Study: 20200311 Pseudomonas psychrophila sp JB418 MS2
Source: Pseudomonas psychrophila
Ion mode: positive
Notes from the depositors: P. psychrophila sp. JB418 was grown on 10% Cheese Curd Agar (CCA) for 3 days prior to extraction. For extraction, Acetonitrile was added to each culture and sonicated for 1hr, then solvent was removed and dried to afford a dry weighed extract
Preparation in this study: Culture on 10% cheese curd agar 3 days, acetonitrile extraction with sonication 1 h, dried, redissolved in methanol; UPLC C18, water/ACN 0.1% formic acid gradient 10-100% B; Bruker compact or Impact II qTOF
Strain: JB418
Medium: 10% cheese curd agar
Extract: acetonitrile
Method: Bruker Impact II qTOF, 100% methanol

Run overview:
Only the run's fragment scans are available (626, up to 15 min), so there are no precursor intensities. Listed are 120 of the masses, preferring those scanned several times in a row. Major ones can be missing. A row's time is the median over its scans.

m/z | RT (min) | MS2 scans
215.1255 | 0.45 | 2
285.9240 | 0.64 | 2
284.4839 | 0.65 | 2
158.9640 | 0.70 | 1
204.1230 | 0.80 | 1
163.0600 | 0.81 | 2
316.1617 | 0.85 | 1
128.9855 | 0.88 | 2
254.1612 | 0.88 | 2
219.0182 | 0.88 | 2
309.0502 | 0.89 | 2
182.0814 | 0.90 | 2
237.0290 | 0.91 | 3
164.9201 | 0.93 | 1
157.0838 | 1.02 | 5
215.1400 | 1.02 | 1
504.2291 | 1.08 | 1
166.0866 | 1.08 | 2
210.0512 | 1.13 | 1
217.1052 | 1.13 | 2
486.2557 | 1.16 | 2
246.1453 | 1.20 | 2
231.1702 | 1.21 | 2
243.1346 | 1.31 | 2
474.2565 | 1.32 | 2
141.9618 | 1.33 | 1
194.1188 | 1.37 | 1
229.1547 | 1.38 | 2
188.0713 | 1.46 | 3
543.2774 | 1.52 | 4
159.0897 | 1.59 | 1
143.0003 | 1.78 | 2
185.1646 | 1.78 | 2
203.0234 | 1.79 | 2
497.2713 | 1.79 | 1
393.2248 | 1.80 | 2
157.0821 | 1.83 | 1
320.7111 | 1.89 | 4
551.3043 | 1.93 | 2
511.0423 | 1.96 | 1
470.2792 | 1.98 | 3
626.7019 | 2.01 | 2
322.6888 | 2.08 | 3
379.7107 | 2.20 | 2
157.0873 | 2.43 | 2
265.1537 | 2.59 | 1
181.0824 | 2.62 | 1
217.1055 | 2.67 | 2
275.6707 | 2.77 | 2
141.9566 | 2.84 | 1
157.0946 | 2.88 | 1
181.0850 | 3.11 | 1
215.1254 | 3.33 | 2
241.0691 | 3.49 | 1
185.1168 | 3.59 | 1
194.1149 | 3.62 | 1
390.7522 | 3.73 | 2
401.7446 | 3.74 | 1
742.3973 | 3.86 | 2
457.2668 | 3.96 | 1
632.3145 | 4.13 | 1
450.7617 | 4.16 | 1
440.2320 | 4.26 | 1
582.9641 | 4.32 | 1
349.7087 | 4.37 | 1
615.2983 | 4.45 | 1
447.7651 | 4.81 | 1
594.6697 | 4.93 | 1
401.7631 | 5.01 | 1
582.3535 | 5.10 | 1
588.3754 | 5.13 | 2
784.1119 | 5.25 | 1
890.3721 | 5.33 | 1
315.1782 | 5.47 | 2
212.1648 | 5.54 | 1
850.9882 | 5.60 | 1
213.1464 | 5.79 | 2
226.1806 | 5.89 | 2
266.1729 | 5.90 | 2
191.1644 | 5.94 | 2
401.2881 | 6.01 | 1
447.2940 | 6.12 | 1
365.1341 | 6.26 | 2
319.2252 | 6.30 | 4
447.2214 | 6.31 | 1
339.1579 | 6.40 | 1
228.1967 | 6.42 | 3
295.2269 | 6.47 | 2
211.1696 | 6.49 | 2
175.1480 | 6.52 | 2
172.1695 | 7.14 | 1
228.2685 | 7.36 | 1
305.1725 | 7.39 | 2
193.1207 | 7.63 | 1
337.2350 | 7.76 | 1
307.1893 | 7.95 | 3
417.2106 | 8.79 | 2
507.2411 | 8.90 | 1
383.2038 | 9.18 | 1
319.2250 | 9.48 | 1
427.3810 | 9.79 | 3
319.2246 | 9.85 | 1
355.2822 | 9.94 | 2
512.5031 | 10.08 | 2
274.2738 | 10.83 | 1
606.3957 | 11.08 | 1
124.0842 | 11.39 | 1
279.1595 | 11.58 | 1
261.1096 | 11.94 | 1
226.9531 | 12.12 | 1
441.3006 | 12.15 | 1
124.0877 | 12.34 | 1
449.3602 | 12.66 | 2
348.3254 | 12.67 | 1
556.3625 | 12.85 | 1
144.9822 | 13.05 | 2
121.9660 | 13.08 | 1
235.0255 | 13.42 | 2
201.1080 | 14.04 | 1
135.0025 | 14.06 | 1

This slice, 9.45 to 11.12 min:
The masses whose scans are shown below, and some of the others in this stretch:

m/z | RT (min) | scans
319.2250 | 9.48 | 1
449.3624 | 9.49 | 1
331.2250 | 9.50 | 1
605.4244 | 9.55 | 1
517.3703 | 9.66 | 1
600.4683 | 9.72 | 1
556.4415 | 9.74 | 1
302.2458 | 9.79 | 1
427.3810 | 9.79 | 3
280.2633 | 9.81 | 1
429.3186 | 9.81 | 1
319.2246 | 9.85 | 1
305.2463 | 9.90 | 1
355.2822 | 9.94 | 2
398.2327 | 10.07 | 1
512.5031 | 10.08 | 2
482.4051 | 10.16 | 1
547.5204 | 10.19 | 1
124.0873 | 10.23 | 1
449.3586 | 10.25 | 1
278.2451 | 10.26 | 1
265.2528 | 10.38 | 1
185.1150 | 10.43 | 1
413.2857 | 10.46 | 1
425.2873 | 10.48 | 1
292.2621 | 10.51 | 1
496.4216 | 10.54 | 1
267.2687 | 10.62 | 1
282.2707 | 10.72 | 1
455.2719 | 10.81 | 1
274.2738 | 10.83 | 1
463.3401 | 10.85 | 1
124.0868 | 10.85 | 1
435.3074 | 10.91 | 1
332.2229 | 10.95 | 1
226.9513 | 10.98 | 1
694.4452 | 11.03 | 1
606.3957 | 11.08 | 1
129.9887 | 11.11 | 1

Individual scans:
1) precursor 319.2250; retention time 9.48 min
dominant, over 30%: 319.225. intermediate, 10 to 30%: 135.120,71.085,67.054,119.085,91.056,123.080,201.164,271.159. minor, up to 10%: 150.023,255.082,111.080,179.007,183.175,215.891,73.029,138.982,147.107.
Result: Tentative composition C20H31O3+. The call may need more than this one scan.

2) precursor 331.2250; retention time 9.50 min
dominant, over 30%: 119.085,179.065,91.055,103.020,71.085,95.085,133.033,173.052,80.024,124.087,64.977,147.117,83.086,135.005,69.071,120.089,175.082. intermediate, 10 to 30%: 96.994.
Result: Small ions: 147.117 C11H15+, 119.085 C9H11+, 95.085 C7H11+, 91.055 C7H7+, 83.086 C6H11+, 80.024 C3H2N3+, 71.085 C5H11+.

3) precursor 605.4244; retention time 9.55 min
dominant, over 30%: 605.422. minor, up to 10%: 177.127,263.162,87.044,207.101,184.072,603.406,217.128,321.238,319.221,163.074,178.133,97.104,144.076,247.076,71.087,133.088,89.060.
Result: Small ions: 144.076 C5H10N3O2+, 89.060 C4H9O2+, 87.044 C4H7O2+.

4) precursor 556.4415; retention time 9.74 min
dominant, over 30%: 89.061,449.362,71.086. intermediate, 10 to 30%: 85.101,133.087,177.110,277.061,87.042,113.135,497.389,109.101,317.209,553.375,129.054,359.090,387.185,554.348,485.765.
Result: C28H62NO9+; most likely C28H58O9 as [M+NH4]+. No structure assigned. Some main peaks are unassigned, so the spectrum may be mixed.

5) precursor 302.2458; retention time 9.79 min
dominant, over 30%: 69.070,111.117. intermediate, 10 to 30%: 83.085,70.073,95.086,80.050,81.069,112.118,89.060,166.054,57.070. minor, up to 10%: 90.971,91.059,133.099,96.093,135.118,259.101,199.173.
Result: Tentatively the lipid FA 18:2 amide (C18H33NO, [M+Na]+). This ion alone may not settle the call.
Peak assignments: 111.117: C8H15+; 95.086: C7H11+; 83.085: C6H11+; 81.069: C6H9+; 80.050: C5H6N+; 69.070: C5H9+; 57.070: C4H9+

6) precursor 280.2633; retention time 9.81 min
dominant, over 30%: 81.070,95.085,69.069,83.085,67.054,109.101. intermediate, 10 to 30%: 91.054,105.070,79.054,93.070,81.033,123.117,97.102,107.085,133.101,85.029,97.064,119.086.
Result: Appears at about the same time as scan 5, and together they fit one molecule, C18H33NO, as [M+Na]+ there and [M+H]+ here. So this ion is probably C18H34NO+.
Peak assignments: 133.101: C10H13+; 123.117: C9H15+; 119.086: C9H11+; 109.101: C8H13+; 107.085: C8H11+; 105.070: C8H9+; 97.102: C7H13+; 97.064: C6H9O+; 95.085: C7H11+; 93.070: C7H9+; 91.054: C7H7+; 83.085: C6H11+; 81.070: C6H9+; 81.033: C5H5O+; 79.054: C6H7+; 69.069: C5H9+; 67.054: C5H7+

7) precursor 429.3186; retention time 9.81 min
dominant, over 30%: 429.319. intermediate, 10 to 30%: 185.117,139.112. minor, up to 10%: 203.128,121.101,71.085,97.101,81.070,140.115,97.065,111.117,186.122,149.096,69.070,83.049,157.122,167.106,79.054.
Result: Small ions: 121.101 C9H13+, 111.117 C8H15+, 97.101 C7H13+, 81.070 C6H9+, 79.054 C6H7+, 71.085 C5H11+, 69.070 C5H9+. Candidate ion formulas, none certain: C24H45O6+ 0.16.

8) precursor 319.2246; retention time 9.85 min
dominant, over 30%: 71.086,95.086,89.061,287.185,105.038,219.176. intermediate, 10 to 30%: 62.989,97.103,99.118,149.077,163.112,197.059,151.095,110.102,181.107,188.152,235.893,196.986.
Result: Tentative composition C20H31O3+. The call may need more than this one scan. Some main peaks are unassigned, so the spectrum may be mixed.

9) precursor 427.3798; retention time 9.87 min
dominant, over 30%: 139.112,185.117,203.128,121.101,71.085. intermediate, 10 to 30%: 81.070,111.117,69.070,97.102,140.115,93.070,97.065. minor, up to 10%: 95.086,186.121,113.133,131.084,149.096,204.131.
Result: C26H51O4+; most likely C26H50O4 as [M+H]+. No structure assigned. Class: Fatty Acyls.
Peak assignments: 203.128: C10H19O4+; 185.117: C10H17O3+; 149.096: C10H13O+; 139.112: C9H15O+; 121.101: C9H13+; 113.133: C8H17+; 111.117: C8H15+; 97.102: C7H13+; 97.065: C6H9O+; 95.086: C7H11+; 93.070: C7H9+; 81.070: C6H9+; 71.085: C5H11+; 69.070: C5H9+
Candidates for C26H50O4 [M+H]+, with the chance of each: bis (2ethylhexyl) sebacate, CCCCC(CC)COC(=O)CCCCCCCCC(=O)OCC(CC)CCCC (0.23); Dioctyl sebacate, CCCCCCCCOC(=O)CCCCCCCCC(=O)OCCCCCCCC (0.09); 10-O-(2-ethylhexyl) 1-O-octyl decanedioate, CCCCCCCCOC(=O)CCCCCCCCC(=O)OCC(CC)CCCC (0.05); bis(6-methylheptyl) decanedioate, CC(C)CCCCCOC(=O)CCCCCCCCC(=O)OCCCCCC(C)C (0.04); none of these (0.59)

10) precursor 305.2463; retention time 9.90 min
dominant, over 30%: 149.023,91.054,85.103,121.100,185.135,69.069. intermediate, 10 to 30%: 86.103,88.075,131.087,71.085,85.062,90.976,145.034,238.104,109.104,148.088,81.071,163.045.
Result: Tentative composition C20H33O2+. Some main peaks are unassigned, so the spectrum may be mixed.

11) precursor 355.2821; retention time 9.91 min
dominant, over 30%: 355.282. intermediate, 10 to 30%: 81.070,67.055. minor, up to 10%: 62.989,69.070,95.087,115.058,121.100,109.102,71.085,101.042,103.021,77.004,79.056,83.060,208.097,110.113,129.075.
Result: Small ions: 109.102 C8H13+, 83.060 C4H7N2+, 81.070 C6H9+, 71.085 C5H11+, 69.070 C5H9+, 67.055 C5H7+.

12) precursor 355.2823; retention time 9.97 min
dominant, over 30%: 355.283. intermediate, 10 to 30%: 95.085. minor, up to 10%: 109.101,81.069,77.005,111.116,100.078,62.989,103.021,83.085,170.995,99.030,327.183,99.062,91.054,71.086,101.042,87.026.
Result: Small ions: 111.116 C8H15+, 109.101 C8H13+, 95.085 C7H11+, 91.054 C7H7+, 83.085 C6H11+, 81.069 C6H9+, 71.086 C5H11+.

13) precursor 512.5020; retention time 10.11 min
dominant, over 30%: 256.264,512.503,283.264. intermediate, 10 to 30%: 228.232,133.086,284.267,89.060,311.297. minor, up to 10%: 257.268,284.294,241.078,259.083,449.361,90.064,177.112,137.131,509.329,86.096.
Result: Tentative composition C32H66NO3+.
Peak assignments: 512.503: C32H66NO3+ (precursor); 284.294: C18H38NO+; 283.264: C18H35O2+; 256.264: C16H34NO+; 228.232: C14H30NO+

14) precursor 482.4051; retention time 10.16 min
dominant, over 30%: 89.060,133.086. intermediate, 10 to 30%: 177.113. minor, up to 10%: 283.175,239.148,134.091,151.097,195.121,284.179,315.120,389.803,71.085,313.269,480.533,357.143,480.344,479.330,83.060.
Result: C25H56NO7+; most likely C25H52O7 as [M+NH4]+. No structure assigned. Class: Organooxygen compounds.
Peak assignments: 283.175: C12H27O7+; 239.148: C10H23O6+; 151.097: C6H15O4+
Candidates for C25H52O7 [M+NH4]+, with the chance of each: CCCCCCCCCCCCCOCCOCCOCCOCCOCCOCCO (0.27); CCCCCCCCCCCC(C)OCCOCCOCCOCCOCCOCCO (in silico) (0.08); none of these (0.65)

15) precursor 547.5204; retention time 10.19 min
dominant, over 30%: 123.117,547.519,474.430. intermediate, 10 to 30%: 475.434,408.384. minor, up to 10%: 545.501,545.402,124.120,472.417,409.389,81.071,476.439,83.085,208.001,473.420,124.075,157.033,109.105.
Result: C35H67N2O2+; most likely C35H66N2O2 as [M+H]+. No structure assigned.
Peak assignments: 547.519: C35H67N2O2+ (precursor); 474.430: C31H56NO2+ (loss of C4H11N); 408.384: C26H50NO2+; 123.117: C9H15+; 81.071: C6H9+
Candidates for C35H66N2O2 [M+H]+, with the chance of each: CCCCCCCCCCCCCCCCCCCCCCC1CC(=O)N(C2CC(C)(C)NC(C)(C)C2)C1=O (in silico) (0.18); CCCCCCCCCCCCCCCCC(C)C(C)CC1C(=O)N(C2CC(C)(C)NC(C)(C)C2)C(=O)C1C (0.05); CCCCCCCCCCCCCCCCCCC(C)CC1C(=O)N(C2CC(C)(C)NC(C)(C)C2)C(=O)C1C (0.04); none of these (0.73)

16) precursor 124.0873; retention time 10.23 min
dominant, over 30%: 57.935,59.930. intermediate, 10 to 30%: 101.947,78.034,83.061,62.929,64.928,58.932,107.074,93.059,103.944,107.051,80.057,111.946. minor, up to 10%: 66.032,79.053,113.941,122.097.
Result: Tentative composition C6H10N3+. The call may need more than this one scan. Some main peaks are unassigned, so the spectrum may be mixed.

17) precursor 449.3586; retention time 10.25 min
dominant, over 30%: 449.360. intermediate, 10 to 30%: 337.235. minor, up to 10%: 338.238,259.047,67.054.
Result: C26H50NaO4+; most likely C26H50O4 as [M+Na]+. No structure assigned. Class: Fatty Acyls.
Peak assignments: 449.360: C26H50NaO4+ (precursor); 337.235: C18H34NaO4+
Candidates for C26H50O4 [M+Na]+, with the chance of each: Dioctyl sebacate, CCCCCCCCOC(=O)CCCCCCCCC(=O)OCCCCCCCC (0.37); bis (2ethylhexyl) sebacate, CCCCC(CC)COC(=O)CCCCCCCCC(=O)OCC(CC)CCCC (0.11); none of these (0.52)

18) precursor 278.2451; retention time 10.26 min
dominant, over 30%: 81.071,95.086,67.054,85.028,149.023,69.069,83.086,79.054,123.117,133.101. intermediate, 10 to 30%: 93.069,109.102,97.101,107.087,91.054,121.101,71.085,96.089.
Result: Tentatively Palmitamide, CCCCCCCCCCCCCCCC(N)=O or a related isomer (C16H33NO, [M+Na]+). This ion alone may not settle the call.
Peak assignments: 123.117: C9H15+; 121.101: C9H13+; 107.087: C8H11+; 97.101: C7H13+; 95.086: C7H11+; 93.069: C7H9+; 83.086: C6H11+; 81.071: C6H9+; 79.054: C6H7+; 71.085: C5H11+; 69.069: C5H9+; 67.054: C5H7+

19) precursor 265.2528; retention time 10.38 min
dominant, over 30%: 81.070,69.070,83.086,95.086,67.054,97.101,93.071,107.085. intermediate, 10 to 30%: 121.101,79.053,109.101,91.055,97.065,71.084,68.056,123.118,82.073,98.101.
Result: Ion formula C18H33O+; adduct and structure open. Class: Fatty Acyls.
Peak assignments: 121.101: C9H13+; 109.101: C8H13+; 107.085: C8H11+; 97.101: C7H13+; 97.065: C6H9O+; 95.086: C7H11+; 93.071: C7H9+; 91.055: C7H7+; 83.086: C6H11+; 81.070: C6H9+; 69.070: C5H9+; 67.054: C5H7+

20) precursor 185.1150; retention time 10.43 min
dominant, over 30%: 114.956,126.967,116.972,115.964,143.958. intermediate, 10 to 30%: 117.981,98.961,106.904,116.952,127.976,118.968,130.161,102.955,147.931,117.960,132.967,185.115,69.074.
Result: No annotation.

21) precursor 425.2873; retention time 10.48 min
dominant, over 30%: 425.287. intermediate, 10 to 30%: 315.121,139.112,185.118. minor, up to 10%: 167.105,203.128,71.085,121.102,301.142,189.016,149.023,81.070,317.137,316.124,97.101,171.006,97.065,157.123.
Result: Small ions: 157.123 C9H17O2+, 121.102 C9H13+, 97.101 C7H13+, 81.070 C6H9+, 71.085 C5H11+.

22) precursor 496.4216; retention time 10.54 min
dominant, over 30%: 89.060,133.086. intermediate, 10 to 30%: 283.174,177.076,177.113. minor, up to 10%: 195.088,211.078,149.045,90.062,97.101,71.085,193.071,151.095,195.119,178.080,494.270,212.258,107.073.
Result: C26H58NO7+; most likely C26H54O7 as [M+NH4]+. No structure assigned.
Peak assignments: 283.174: C12H27O7+; 193.071: C7H13O6+; 177.076: C7H13O5+; 149.045: C5H9O5+; 97.101: C7H13+; 71.085: C5H11+

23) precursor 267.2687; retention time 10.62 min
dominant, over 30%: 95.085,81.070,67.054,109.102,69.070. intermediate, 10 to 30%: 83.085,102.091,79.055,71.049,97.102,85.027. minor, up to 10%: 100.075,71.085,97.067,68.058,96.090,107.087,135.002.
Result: Tentative composition C18H35O+. The call may need more than this one scan.
Peak assignments: 109.102: C8H13+; 107.087: C8H11+; 97.102: C7H13+; 95.085: C7H11+; 83.085: C6H11+; 81.070: C6H9+; 79.055: C6H7+; 71.085: C5H11+; 71.049: C4H7O+; 69.070: C5H9+; 67.054: C5H7+

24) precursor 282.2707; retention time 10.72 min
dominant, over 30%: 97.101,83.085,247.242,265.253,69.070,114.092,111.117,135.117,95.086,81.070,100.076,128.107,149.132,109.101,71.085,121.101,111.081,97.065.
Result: Small ions: 81.070 C6H9+, 71.085 C5H11+, 69.070 C5H9+.

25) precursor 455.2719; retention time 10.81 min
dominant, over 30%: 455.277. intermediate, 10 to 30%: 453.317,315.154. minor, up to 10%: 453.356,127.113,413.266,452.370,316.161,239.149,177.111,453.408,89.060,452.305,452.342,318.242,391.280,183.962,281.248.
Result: Small ions: 127.113 C8H15O+, 89.060 C4H9O2+.

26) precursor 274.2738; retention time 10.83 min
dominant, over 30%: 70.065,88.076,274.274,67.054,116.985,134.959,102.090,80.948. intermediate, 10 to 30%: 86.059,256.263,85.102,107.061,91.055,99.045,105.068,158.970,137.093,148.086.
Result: Ion formula C16H36NO2+; adduct and structure open.

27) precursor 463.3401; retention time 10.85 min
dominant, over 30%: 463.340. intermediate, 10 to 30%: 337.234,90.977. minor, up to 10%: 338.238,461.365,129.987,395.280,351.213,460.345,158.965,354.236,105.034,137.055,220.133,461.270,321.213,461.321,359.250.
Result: No confident match or formula.

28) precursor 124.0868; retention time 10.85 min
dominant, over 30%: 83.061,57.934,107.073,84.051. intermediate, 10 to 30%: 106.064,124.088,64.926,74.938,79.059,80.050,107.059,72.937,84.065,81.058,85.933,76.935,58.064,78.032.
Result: Ion formula C6H10N3+; adduct and structure open. Some main peaks are unassigned, so the spectrum may be mixed.

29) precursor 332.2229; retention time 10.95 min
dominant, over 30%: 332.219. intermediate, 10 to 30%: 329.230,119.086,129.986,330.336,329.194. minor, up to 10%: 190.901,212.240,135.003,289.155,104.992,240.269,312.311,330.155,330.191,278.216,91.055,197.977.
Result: Small ions: 119.086 C9H11+, 91.055 C7H7+.

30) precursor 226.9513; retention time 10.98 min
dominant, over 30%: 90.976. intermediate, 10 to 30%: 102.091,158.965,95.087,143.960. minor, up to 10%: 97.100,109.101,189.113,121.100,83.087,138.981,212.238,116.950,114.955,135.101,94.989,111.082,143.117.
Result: Unassigned.

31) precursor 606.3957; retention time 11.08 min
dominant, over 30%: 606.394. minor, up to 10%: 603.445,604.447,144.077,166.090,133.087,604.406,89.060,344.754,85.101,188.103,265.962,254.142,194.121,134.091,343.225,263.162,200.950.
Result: Small ions: 89.060 C4H9O2+, 85.101 C6H13+.

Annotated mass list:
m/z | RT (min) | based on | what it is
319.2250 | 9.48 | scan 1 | tentatively C20H31O3+
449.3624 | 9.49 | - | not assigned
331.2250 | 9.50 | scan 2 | not assigned
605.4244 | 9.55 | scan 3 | not assigned
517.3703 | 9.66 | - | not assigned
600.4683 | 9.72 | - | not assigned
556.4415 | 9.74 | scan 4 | probably C28H58O9 [M+NH4]+ (the spectrum may be mixed)
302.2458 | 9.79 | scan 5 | tentatively FA 18:2 amide, C18H33NO [M+Na]+
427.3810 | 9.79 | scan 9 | probably C26H50O4 [M+H]+
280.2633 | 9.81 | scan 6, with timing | probably [M+H]+ of the molecule that gives 302.2458 (tentatively FA 18:2 amide)
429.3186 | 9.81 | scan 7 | not assigned
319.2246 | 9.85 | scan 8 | tentatively C20H31O3+ (the spectrum may be mixed)
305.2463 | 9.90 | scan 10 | tentatively C20H33O2+ (the spectrum may be mixed)
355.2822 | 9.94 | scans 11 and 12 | not assigned
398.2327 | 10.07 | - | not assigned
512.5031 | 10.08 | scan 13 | tentatively C32H66NO3+
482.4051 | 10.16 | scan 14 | probably C25H52O7 [M+NH4]+
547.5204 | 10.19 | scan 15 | probably C35H66N2O2 [M+H]+
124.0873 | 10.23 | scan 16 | tentatively C6H10N3+ (the spectrum may be mixed)
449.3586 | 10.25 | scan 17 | probably C26H50O4 [M+Na]+
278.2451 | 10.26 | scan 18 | tentatively Palmitamide or an isomer, C16H33NO [M+Na]+, usually a lab contaminant
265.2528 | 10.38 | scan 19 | C18H33O+
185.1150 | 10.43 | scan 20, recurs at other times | not assigned (perhaps background, or a peak's tail)
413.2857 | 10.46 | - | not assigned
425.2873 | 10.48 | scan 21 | not assigned
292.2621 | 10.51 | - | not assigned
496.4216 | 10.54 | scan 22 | probably C26H54O7 [M+NH4]+
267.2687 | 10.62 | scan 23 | tentatively C18H35O+
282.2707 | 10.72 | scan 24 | not assigned
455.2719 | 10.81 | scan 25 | not assigned
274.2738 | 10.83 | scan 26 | probably C16H36NO2+
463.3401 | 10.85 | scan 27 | not assigned
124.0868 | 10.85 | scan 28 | probably C6H10N3+ (the spectrum may be mixed)
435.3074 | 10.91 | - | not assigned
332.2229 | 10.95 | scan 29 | not assigned
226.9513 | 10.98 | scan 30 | not assigned
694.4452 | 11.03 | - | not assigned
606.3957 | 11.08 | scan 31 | not assigned
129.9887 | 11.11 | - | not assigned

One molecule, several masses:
- At 9.79 min, 2 masses probably come from one molecule, tentatively FA 18:2 amide (C18H33NO): 302.2458 [M+Na]+ and 280.2633 [M+H]+.